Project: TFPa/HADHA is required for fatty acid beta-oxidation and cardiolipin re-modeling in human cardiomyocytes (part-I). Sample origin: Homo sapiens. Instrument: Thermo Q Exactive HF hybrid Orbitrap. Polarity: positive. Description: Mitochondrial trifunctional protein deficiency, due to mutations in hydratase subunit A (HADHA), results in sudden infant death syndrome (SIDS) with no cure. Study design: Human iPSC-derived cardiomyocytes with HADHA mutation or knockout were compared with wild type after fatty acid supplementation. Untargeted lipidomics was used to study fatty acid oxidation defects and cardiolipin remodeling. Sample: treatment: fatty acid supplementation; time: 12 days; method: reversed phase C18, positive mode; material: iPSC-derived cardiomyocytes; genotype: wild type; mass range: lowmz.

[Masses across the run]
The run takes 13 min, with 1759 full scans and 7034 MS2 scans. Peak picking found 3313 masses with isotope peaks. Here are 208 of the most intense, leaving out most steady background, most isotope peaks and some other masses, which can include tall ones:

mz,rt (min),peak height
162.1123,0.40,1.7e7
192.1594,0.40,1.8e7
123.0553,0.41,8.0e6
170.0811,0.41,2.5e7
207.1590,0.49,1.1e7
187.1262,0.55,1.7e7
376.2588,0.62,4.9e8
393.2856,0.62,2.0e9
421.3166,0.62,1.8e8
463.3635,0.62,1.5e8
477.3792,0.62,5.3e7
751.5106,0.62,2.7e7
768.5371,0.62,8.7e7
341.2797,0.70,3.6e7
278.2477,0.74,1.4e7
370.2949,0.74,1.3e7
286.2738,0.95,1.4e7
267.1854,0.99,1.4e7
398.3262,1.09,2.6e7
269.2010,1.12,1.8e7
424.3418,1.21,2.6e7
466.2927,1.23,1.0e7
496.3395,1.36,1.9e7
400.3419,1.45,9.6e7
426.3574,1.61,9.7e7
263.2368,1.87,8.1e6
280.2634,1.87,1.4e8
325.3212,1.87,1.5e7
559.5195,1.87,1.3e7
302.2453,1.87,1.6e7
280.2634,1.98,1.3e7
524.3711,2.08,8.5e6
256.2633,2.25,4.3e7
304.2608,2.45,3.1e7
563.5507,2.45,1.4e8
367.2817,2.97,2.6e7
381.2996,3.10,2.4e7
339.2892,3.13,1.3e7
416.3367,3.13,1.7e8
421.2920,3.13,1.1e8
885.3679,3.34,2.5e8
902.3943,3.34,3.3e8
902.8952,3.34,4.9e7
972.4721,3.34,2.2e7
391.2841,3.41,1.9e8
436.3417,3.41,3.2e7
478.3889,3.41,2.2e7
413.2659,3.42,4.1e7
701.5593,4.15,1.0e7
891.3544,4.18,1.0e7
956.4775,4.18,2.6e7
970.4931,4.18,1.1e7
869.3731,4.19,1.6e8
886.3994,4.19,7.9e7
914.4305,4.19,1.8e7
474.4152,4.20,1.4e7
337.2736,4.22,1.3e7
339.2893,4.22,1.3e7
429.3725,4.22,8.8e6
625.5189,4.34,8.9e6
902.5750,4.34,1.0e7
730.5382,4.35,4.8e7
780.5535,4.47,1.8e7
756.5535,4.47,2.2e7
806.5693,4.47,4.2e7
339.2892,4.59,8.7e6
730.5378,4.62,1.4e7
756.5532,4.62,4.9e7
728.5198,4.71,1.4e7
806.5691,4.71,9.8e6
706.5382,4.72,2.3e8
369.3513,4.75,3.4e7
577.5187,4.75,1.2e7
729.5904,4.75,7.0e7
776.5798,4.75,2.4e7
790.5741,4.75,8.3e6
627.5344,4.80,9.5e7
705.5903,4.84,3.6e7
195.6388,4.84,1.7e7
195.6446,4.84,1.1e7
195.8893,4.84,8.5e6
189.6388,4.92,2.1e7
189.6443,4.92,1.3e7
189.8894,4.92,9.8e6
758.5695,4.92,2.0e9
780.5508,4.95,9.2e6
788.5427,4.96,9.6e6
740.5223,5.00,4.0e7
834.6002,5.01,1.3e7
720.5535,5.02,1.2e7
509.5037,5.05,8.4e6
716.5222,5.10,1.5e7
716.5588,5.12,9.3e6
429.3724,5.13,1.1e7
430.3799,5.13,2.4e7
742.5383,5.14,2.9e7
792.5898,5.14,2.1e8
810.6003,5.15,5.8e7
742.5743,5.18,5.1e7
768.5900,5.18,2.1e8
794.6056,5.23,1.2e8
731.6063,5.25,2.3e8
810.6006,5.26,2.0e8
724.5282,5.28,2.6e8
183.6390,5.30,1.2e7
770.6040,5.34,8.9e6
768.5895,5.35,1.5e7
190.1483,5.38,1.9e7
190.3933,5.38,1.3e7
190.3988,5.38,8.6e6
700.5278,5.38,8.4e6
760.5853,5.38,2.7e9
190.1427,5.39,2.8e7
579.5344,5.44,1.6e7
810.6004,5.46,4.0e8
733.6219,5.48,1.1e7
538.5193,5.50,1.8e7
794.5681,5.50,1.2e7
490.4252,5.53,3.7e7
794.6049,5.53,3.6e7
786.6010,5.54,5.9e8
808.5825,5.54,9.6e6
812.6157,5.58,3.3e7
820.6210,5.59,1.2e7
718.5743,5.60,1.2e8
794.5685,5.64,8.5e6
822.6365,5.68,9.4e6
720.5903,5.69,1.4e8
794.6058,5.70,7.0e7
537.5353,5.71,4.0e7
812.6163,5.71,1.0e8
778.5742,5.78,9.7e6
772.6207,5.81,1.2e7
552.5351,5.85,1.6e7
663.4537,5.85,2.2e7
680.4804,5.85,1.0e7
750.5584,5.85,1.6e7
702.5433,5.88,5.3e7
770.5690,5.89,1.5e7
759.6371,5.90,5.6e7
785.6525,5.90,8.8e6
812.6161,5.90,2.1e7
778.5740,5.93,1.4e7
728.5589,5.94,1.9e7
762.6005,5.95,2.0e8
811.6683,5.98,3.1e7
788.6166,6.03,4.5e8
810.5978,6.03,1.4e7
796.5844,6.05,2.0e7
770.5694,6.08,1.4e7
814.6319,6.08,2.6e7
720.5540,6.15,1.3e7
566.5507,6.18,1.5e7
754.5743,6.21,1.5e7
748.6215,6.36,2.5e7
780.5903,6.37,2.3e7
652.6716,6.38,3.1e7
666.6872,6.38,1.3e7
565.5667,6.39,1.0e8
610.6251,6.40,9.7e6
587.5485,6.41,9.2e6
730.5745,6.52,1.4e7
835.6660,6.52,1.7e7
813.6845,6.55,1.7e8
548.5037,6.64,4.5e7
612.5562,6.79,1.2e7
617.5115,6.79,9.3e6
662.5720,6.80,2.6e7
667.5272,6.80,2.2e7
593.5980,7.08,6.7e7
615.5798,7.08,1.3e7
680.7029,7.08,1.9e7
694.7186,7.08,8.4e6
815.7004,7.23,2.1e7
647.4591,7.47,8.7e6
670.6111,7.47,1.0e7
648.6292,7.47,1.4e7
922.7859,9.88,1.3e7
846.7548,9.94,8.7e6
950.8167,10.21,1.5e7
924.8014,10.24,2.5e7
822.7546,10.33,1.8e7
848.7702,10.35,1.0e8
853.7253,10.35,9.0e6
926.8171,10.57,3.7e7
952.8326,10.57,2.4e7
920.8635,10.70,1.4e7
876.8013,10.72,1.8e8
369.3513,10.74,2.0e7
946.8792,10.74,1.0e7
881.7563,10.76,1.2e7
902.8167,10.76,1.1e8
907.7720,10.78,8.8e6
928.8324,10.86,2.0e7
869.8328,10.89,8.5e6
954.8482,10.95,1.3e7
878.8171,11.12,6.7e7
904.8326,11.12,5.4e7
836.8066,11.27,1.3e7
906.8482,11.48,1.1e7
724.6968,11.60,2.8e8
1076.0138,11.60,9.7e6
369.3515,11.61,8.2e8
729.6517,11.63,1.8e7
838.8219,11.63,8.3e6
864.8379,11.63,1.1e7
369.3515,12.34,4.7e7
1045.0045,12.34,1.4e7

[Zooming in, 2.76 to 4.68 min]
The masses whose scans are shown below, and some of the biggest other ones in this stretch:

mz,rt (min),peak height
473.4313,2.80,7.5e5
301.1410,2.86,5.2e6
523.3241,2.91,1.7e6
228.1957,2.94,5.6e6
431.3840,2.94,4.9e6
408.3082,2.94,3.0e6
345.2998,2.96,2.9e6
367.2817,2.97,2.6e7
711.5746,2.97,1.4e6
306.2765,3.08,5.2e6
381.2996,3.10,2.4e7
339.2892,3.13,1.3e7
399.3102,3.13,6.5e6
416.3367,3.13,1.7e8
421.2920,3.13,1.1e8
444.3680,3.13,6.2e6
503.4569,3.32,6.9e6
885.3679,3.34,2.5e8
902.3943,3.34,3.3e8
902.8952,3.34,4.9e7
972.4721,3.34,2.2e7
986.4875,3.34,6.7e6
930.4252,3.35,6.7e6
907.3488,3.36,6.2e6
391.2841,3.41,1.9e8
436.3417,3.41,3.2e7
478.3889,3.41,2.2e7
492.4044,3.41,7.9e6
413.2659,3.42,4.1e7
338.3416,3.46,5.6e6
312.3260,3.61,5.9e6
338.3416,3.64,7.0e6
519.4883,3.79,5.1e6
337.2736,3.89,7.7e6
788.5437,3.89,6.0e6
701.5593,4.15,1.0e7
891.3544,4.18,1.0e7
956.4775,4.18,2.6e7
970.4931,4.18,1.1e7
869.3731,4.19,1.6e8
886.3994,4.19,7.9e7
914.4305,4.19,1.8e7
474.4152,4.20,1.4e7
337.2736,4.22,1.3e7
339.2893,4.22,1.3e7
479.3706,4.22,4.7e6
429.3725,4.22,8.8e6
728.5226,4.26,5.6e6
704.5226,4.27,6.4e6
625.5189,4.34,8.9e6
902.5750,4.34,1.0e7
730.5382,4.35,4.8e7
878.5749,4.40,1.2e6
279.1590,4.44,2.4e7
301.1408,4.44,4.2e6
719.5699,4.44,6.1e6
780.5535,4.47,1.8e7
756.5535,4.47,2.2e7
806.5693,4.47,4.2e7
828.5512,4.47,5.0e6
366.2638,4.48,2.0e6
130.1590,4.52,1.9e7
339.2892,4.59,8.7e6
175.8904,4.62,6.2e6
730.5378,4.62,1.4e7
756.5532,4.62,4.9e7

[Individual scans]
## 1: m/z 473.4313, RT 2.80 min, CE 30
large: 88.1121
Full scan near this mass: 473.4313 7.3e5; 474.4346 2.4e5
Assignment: Best ion formula, uncertain: C27H57N2O4+. Another ion of the same compound would help confirm this.
Peak formulas, by exact mass: m/z 88.1121 C5H14N+

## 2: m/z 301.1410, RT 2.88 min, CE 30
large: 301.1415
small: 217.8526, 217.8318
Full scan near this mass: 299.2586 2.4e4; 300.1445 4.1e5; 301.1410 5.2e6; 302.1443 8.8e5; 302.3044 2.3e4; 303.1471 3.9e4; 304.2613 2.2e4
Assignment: Best ion formula, uncertain: C16H22NaO4+. This scan alone may not settle the call.

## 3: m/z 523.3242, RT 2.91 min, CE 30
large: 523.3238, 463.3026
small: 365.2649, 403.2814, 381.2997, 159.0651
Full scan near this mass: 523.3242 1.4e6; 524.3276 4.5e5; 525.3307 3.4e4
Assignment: Ion C27H48NaO8+, likely [M+Na]+ of C27H48O8; structure open.
Peak formulas, by exact mass: m/z 159.0651 C7H11O4+; m/z 381.2997 C23H41O4+ loss of C4H7NaO4; m/z 403.2814 C23H40NaO4+ loss of C4H8O4; m/z 463.3026 C25H44NaO6+ loss of C2H4O2; m/z 523.3238 precursor

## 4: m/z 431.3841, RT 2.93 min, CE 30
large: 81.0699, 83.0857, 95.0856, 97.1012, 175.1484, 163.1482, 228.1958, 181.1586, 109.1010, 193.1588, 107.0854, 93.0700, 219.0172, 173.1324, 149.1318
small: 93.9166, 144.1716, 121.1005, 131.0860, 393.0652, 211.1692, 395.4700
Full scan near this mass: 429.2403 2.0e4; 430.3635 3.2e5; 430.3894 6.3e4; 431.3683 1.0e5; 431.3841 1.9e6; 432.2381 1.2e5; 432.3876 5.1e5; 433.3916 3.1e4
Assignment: Tentative formulas, best first: C24H51N2O4+, score 0.79. If C24H51N2O4+: fragments: 228.1958 C13H26NO2+, 211.1692 C13H23O2+, 193.1588 C13H21O+, 181.1586 C12H21O+, 175.1484 C13H19+, 173.1324 C13H17+, 163.1482 C12H19+, 149.1318 C11H17+, 131.0860 C10H11+, 121.1005 C9H13+, 109.1010 C8H13+, 107.0854 C8H11+, 97.1012 C7H13+, 95.0856 C7H11+, 93.0700 C7H9+, 83.0857 C6H11+, 81.0699 C6H9+.

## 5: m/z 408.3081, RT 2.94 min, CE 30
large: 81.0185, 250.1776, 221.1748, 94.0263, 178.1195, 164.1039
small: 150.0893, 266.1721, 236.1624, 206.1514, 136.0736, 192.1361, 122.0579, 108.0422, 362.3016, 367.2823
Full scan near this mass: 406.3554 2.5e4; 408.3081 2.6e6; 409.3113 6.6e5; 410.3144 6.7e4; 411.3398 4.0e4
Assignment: Tentative formulas, best first: C22H43NNaO4+, score 0.08.

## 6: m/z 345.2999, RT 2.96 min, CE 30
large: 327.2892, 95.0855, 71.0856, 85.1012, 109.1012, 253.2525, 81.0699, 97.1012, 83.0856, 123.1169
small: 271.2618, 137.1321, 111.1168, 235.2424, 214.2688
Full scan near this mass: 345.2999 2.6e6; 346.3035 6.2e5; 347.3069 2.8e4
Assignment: Probably MG 17:0, C20H40O4, as [M+H]+.
Peak formulas, by exact mass: m/z 71.0856 C5H11+; m/z 81.0699 C6H9+; m/z 83.0856 C6H11+; m/z 85.1012 C6H13+; m/z 95.0855 C7H11+; m/z 97.1012 C7H13+; m/z 109.1012 C8H13+; m/z 111.1168 C8H15+; m/z 123.1169 C9H15+; m/z 137.1321 C10H17+; m/z 235.2424 C17H31+; m/z 253.2525 C17H33O+ loss of C3H8O3; m/z 327.2892 C20H39O3+ loss of H2O

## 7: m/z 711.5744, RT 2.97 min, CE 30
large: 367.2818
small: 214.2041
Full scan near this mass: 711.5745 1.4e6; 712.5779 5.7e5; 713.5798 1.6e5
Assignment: Appears at about the same time as scan 6, and the two masses fit one molecule, C20H40O4, as [M+H]+ there and [2M+Na]+ here. Probably MG 17:0, C20H40O4, as [2M+Na]+. Another ion of the same compound would help confirm this.
Peak formulas, by exact mass: m/z 367.2818 C20H40NaO4+

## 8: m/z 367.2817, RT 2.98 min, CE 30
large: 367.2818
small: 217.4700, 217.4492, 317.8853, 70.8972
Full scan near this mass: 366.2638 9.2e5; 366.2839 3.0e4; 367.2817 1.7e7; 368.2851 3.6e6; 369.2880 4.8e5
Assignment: Appears at about the same time as scan 6, and the two masses fit one molecule, C20H40O4, as [M+H]+ there and [M+Na]+ here. The ion is then C20H40NaO4+.

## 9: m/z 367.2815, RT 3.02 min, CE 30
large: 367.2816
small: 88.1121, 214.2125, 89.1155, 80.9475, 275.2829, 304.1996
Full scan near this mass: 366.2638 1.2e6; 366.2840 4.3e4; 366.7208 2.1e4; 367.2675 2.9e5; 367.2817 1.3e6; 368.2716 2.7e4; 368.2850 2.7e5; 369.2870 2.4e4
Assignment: Appears at about the same time as scan 6, and together they fit one molecule, C20H40O4, as [M+H]+ there and [M+Na]+ here. The ion is then C20H40NaO4+.

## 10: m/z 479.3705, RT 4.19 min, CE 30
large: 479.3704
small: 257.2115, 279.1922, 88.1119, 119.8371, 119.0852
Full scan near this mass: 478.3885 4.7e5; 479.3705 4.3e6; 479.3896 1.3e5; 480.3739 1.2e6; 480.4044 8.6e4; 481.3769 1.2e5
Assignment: Best ion formula, uncertain: C27H52NaO5+.
Peak formulas, by exact mass: m/z 119.0852 C9H11+; m/z 257.2115 C15H29O3+; m/z 279.1922 C15H28NaO3+; m/z 479.3704 precursor

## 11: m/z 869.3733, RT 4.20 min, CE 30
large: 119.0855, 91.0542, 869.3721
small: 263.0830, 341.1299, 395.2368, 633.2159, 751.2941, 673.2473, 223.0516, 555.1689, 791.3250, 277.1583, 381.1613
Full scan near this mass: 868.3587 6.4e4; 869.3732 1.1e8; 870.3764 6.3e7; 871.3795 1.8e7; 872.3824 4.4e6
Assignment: Ion C53H59O7P2+, likely [M+H]+ of C53H58O7P2; structure open.
Possible structures for C53H58O7P2 [M+H]+ (probability): CC(C)(c1ccccc1)c1ccc(OP2OCC3(CO2)COP(=O)(Oc2ccc(C(C)(C)c4ccccc4)cc2C(C)(C)c2ccccc2)OC3)c(C(C)(C)c2ccccc2)c1 (in silico) (0.15); not listed (0.85)
Peak formulas, by exact mass: m/z 91.0542 C7H7+; m/z 119.0855 C9H11+; m/z 223.0516 C11H12O3P+; m/z 263.0830 C14H16O3P+; m/z 277.1583 C20H21O+; m/z 341.1299 C20H22O3P+; m/z 381.1613 C23H26O3P+; m/z 395.2368 C29H31O+; m/z 555.1689 C29H33O7P2+; m/z 633.2159 C35H39O7P2+; m/z 673.2473 C38H43O7P2+ loss of C15H16; m/z 751.2941 C44H49O7P2+ loss of C9H10; m/z 791.3250 C47H53O7P2+ loss of C6H6; m/z 869.3721 precursor

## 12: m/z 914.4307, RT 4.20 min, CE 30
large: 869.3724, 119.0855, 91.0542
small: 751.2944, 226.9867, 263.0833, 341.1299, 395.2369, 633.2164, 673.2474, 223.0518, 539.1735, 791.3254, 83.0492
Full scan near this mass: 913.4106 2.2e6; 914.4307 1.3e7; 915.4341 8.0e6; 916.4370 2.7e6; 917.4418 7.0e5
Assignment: Neutral losses: C2H7N to 869.3724. Fragments with one fitting formula: 119.0855 C9H11+, 91.0542 C7H7+. Often a marker: 91.0542 (benzyl or tropylium); isomers are possible.

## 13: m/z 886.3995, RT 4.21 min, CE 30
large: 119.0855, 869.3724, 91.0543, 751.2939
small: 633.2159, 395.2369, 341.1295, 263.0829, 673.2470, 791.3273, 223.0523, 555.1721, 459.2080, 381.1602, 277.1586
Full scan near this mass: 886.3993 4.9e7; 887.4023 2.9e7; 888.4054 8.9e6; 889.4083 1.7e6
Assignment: Elutes with scan 11, and the two masses fit one molecule, C53H58O7P2, as [M+H]+ there and [M+NH4]+ here. That would make the ion C53H62NO7P2+.
Peak formulas, by exact mass: m/z 91.0543 C7H7+; m/z 119.0855 C9H11+; m/z 223.0523 C11H12O3P+; m/z 263.0829 C14H16O3P+; m/z 277.1586 C20H21O+; m/z 341.1295 C20H22O3P+; m/z 381.1602 C23H26O3P+; m/z 395.2369 C29H31O+; m/z 459.2080 C29H32O3P+; m/z 555.1721 C36H28O4P+; m/z 633.2159 C35H39O7P2+; m/z 673.2470 C38H43O7P2+; m/z 751.2939 C44H49O7P2+ loss of C9H13N; m/z 791.3273 C47H53O7P2+ loss of C6H9N; m/z 869.3724 C53H59O7P2+ loss of NH3

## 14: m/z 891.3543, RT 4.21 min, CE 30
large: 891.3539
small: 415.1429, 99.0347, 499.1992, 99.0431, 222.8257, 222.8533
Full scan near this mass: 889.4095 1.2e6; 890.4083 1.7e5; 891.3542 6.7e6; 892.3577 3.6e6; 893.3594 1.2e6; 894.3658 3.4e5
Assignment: Appears at about the same time as scan 11, and the two masses fit one molecule, C53H58O7P2, as [M+H]+ there and [M+Na]+ here. The ion is then C53H58NaO7P2+.
Peak formulas, by exact mass: m/z 99.0431 C5H7O2+; m/z 499.1992 C22H38NaO7P2+; m/z 891.3539 precursor

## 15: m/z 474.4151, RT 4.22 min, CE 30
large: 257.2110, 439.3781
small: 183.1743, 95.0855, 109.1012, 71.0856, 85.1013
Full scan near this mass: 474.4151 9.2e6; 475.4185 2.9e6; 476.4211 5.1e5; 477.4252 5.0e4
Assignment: [M+NH4]+ of DG 12:0_12:0, C27H52O5 (rule-based lipid annotation).
Peak formulas, by exact mass: m/z 71.0856 C5H11+; m/z 85.1013 C6H13+; m/z 95.0855 C7H11+; m/z 109.1012 C8H13+; m/z 183.1743 C12H23O+; m/z 257.2110 C15H29O3+; m/z 439.3781 C27H51O4+ loss of H2O + NH3

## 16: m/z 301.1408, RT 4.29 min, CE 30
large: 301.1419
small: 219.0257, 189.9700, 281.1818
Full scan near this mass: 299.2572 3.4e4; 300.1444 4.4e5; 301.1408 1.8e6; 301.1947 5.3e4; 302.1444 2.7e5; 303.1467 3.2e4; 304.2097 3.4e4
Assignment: The ion is C16H22NaO4+. This scan alone may not settle the call.

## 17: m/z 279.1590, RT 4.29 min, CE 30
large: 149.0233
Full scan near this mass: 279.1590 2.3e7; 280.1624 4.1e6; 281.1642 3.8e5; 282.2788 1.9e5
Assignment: [M+H]+ of C16H22O4; a weak lead is Dibutyl phthalate, CCCCOC(=O)c1ccccc1C(=O)OCCCC or something close to it. Likely class: Benzene and substituted derivatives.
Possible structures for C16H22O4 [M+H]+ (probability): Dibutyl phthalate, CCCCOC(=O)c1ccccc1C(=O)OCCCC (0.44); Diisobutyl phthalate, CC(C)COC(=O)c1ccccc1C(=O)OCC(C)C (0.06); Octyl hydrogen phthalate, CCCCCCCCOC(=O)c1ccccc1C(=O)O (0.05); Butyl isobutyl phthalate, CCCCOC(=O)c1ccccc1C(=O)OCC(C)C (0.03); not listed (0.42)
Peak formulas, by exact mass: m/z 149.0233 C8H5O3+ loss of C8H18O

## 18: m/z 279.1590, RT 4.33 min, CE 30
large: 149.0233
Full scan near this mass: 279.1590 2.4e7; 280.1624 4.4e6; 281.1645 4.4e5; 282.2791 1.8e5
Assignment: [M+H]+ of C16H22O4; a weak lead is Dibutyl phthalate, CCCCOC(=O)c1ccccc1C(=O)OCCCC or something close to it.
Possible structures for C16H22O4 [M+H]+ (probability): Dibutyl phthalate, CCCCOC(=O)c1ccccc1C(=O)OCCCC (0.44); Diisobutyl phthalate, CC(C)COC(=O)c1ccccc1C(=O)OCC(C)C (0.07); Octyl hydrogen phthalate, CCCCCCCCOC(=O)c1ccccc1C(=O)O (0.05); not listed (0.44)
Peak formulas, by exact mass: m/z 149.0233 C8H5O3+ loss of C8H18O

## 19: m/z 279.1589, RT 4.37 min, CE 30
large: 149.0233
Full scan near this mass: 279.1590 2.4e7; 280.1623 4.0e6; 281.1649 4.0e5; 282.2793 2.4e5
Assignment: Ion C16H23O4+, likely [M+H]+ of C16H22O4; structure open. Likely class: Benzene and substituted derivatives.
Possible structures for C16H22O4 [M+H]+ (probability): Dibutyl phthalate, CCCCOC(=O)c1ccccc1C(=O)OCCCC (0.44); Diisobutyl phthalate, CC(C)COC(=O)c1ccccc1C(=O)OCC(C)C (0.10); Octyl hydrogen phthalate, CCCCCCCCOC(=O)c1ccccc1C(=O)O (0.07); not listed (0.39)
Peak formulas, by exact mass: m/z 149.0233 C8H5O3+ loss of C8H18O

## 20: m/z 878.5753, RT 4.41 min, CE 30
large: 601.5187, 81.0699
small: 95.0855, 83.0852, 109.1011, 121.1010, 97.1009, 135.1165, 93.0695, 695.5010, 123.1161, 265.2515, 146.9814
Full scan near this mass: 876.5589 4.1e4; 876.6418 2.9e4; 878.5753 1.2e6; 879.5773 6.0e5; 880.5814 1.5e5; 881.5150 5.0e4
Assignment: Ion C45H85NO13P+, likely [M+NH4]+ of C45H81O13P; structure open.
Peak formulas, by exact mass: m/z 81.0699 C6H9+; m/z 83.0852 C6H11+; m/z 93.0695 C7H9+; m/z 95.0855 C7H11+; m/z 97.1009 C7H13+; m/z 109.1011 C8H13+; m/z 121.1010 C9H13+; m/z 123.1161 C9H15+; m/z 135.1165 C10H15+; m/z 601.5187 C39H69O4+; m/z 695.5010 C40H72O7P+ loss of C5H13NO6

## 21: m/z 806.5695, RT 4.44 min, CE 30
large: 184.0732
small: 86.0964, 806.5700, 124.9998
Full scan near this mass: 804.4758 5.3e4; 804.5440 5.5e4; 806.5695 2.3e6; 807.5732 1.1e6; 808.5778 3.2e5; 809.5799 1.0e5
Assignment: Lipid PC 38:6 (C46H80NO8P, [M+H]+); chains and positions are not fixed.
Peak formulas, by exact mass: m/z 86.0964 C5H12N+; m/z 124.9998 C2H6O4P+; m/z 184.0732 C5H15NO4P+; m/z 806.5700 precursor

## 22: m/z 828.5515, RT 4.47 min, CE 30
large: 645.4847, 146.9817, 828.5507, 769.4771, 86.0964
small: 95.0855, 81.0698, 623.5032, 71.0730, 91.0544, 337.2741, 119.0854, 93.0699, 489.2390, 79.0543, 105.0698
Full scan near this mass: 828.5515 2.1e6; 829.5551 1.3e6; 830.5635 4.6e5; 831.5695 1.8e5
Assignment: Comes out with scan 21, and together they fit one molecule, C46H80NO8P, as [M+H]+ there and [M+Na]+ here. The ion is then C46H80NNaO8P+.
Peak formulas, by exact mass: m/z 79.0543 C6H7+; m/z 81.0698 C6H9+; m/z 86.0964 C5H12N+; m/z 91.0544 C7H7+; m/z 93.0699 C7H9+; m/z 95.0855 C7H11+; m/z 105.0698 C8H9+; m/z 119.0854 C9H11+; m/z 146.9817 C2H5NaO4P+; m/z 337.2741 C21H37O3+; m/z 623.5032 C41H67O4+; m/z 769.4771 C43H71NaO8P+ loss of C3H9N; m/z 828.5507 precursor

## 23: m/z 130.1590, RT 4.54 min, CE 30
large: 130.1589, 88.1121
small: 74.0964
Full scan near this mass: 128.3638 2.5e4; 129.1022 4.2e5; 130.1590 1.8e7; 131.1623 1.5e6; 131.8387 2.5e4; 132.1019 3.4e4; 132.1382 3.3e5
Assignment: The ion is C8H20N+. Likely class: Organonitrogen compounds.
Peak formulas, by exact mass: m/z 74.0964 C4H12N+ loss of C4H8; m/z 88.1121 C5H14N+ loss of C3H6; m/z 130.1589 precursor

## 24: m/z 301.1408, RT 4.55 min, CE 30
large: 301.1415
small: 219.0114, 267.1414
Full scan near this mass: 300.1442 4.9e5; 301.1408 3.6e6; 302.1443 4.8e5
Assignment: The ion is C16H22NaO4+. Another ion of the same compound would help confirm this.

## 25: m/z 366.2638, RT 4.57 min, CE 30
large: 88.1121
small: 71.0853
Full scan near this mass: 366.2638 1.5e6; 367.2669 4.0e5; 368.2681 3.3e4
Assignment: Best ion formula, uncertain: C21H36NO4+.
Peak formulas, by exact mass: m/z 71.0853 C5H11+; m/z 88.1121 C5H14N+

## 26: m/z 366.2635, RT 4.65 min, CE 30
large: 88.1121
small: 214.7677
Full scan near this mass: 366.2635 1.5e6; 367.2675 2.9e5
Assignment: Best ion formula, uncertain: C21H36NO4+. This scan alone may not settle the call.
Peak formulas, by exact mass: m/z 88.1121 C5H14N+

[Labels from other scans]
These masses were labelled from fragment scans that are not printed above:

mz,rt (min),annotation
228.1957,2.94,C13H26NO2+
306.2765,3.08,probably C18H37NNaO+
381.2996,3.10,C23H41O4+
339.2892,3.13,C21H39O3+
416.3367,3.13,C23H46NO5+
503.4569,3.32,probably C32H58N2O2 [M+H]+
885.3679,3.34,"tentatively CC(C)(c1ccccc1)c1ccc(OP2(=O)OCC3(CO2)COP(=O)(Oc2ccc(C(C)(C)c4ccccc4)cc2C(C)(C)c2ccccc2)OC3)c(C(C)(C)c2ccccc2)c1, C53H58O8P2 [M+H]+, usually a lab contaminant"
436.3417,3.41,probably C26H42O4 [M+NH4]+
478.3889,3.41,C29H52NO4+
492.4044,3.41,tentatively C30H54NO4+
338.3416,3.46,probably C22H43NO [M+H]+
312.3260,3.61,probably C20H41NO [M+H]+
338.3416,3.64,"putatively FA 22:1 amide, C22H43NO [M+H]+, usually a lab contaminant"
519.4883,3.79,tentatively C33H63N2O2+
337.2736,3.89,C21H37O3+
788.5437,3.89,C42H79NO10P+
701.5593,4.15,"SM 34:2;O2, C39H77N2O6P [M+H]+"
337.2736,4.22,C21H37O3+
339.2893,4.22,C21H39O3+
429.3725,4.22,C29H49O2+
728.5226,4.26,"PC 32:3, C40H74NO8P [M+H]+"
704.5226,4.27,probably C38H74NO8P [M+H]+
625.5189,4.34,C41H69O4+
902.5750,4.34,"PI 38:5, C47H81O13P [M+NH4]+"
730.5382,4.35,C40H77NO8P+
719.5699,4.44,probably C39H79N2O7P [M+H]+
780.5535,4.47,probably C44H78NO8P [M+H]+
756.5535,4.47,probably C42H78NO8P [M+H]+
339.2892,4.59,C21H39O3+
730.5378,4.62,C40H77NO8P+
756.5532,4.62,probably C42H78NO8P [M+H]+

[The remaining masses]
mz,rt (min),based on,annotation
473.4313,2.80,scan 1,tentatively C27H57N2O4+
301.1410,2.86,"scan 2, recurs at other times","tentatively C16H22NaO4+ (perhaps background, or a peak's tail)"
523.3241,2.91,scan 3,probably C27H48O8 [M+Na]+
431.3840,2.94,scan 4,unknown
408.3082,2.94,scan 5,unknown
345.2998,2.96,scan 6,"likely MG 17:0, C20H40O4 [M+H]+"
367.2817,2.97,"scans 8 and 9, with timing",probably [M+Na]+ of the molecule that gives 345.2998 (likely MG 17:0)
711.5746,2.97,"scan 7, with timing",probably [2M+Na]+ of the molecule that gives 345.2998 (likely MG 17:0)
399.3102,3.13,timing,probably [M+H]+ of the molecule that gives 416.3367 (C23H42O5)
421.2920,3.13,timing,probably [M+Na]+ of the molecule that gives 416.3367 (C23H42O5)
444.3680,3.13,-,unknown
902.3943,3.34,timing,"probably [M+NH4]+ of the molecule that gives 885.3679 (C53H58O8P2), usually a lab contaminant"
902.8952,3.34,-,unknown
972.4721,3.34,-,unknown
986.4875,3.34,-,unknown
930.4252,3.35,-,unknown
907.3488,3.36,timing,"probably [M+Na]+ of the molecule that gives 885.3679 (C53H58O8P2), usually a lab contaminant"
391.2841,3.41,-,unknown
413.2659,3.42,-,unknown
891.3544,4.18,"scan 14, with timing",probably [M+Na]+ of the molecule that gives 869.3731 (C53H58O7P2)
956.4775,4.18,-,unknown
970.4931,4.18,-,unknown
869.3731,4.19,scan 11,probably C53H58O7P2 [M+H]+
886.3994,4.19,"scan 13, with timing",probably [M+NH4]+ of the molecule that gives 869.3731 (C53H58O7P2)
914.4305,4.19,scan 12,unknown
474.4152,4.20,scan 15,"DG 12:0_12:0, C27H52O5 [M+NH4]+"
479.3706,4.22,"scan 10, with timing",probably [M+Na]+ of the molecule that gives 474.4152 (DG 12:0_12:0)
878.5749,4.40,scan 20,probably C45H81O13P [M+NH4]+
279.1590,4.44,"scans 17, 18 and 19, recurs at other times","tentatively Dibutyl phthalate or an isomer, C16H22O4 [M+H]+, usually a lab contaminant (perhaps background, or a peak's tail)"
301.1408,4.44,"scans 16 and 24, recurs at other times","probably C16H22NaO4+ (perhaps background, or a peak's tail)"
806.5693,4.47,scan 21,"PC 38:6, C46H80NO8P [M+H]+"
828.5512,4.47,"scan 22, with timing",probably [M+Na]+ of the molecule that gives 806.5693 (PC 38:6)
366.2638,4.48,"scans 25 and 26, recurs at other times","tentatively C21H36NO4+ (perhaps background, or a peak's tail)"
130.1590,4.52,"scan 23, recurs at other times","C8H20N+ (perhaps background, or a peak's tail)"
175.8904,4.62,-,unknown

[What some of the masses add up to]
- At 2.96 min, 3 masses probably come from one molecule, likely MG 17:0 (C20H40O4): 345.2998 [M+H]+, 367.2817 [M+Na]+ and 711.5746 [2M+Na]+.
- At 3.13 min, 3 masses probably come from one molecule, C23H42O5: 416.3367 [M+NH4]+, 399.3102 [M+H]+ and 421.2920 [M+Na]+.
- At 3.34 min, 3 masses probably come from one molecule, tentatively CC(C)(c1ccccc1)c1ccc(OP2(=O)OCC3(CO2)COP(=O)(Oc2ccc(C(C)(C)c4ccccc4)cc2C(C)(C)c2ccccc2)OC3)c(C(C)(C)c2ccccc2)c1 (C53H58O8P2), usually a lab contaminant: 885.3679 [M+H]+, 907.3488 [M+Na]+ and 902.3943 [M+NH4]+.
- At 4.19 min, 3 masses probably come from one molecule, C53H58O7P2: 869.3731 [M+H]+, 891.3544 [M+Na]+ and 886.3994 [M+NH4]+.
- At 4.20 min, 2 masses probably come from one molecule, DG 12:0_12:0 (C27H52O5): 474.4152 [M+NH4]+ and 479.3706 [M+Na]+.
- At 4.47 min, 2 masses probably come from one molecule, PC 38:6 (C46H80NO8P): 806.5693 [M+H]+ and 828.5512 [M+Na]+.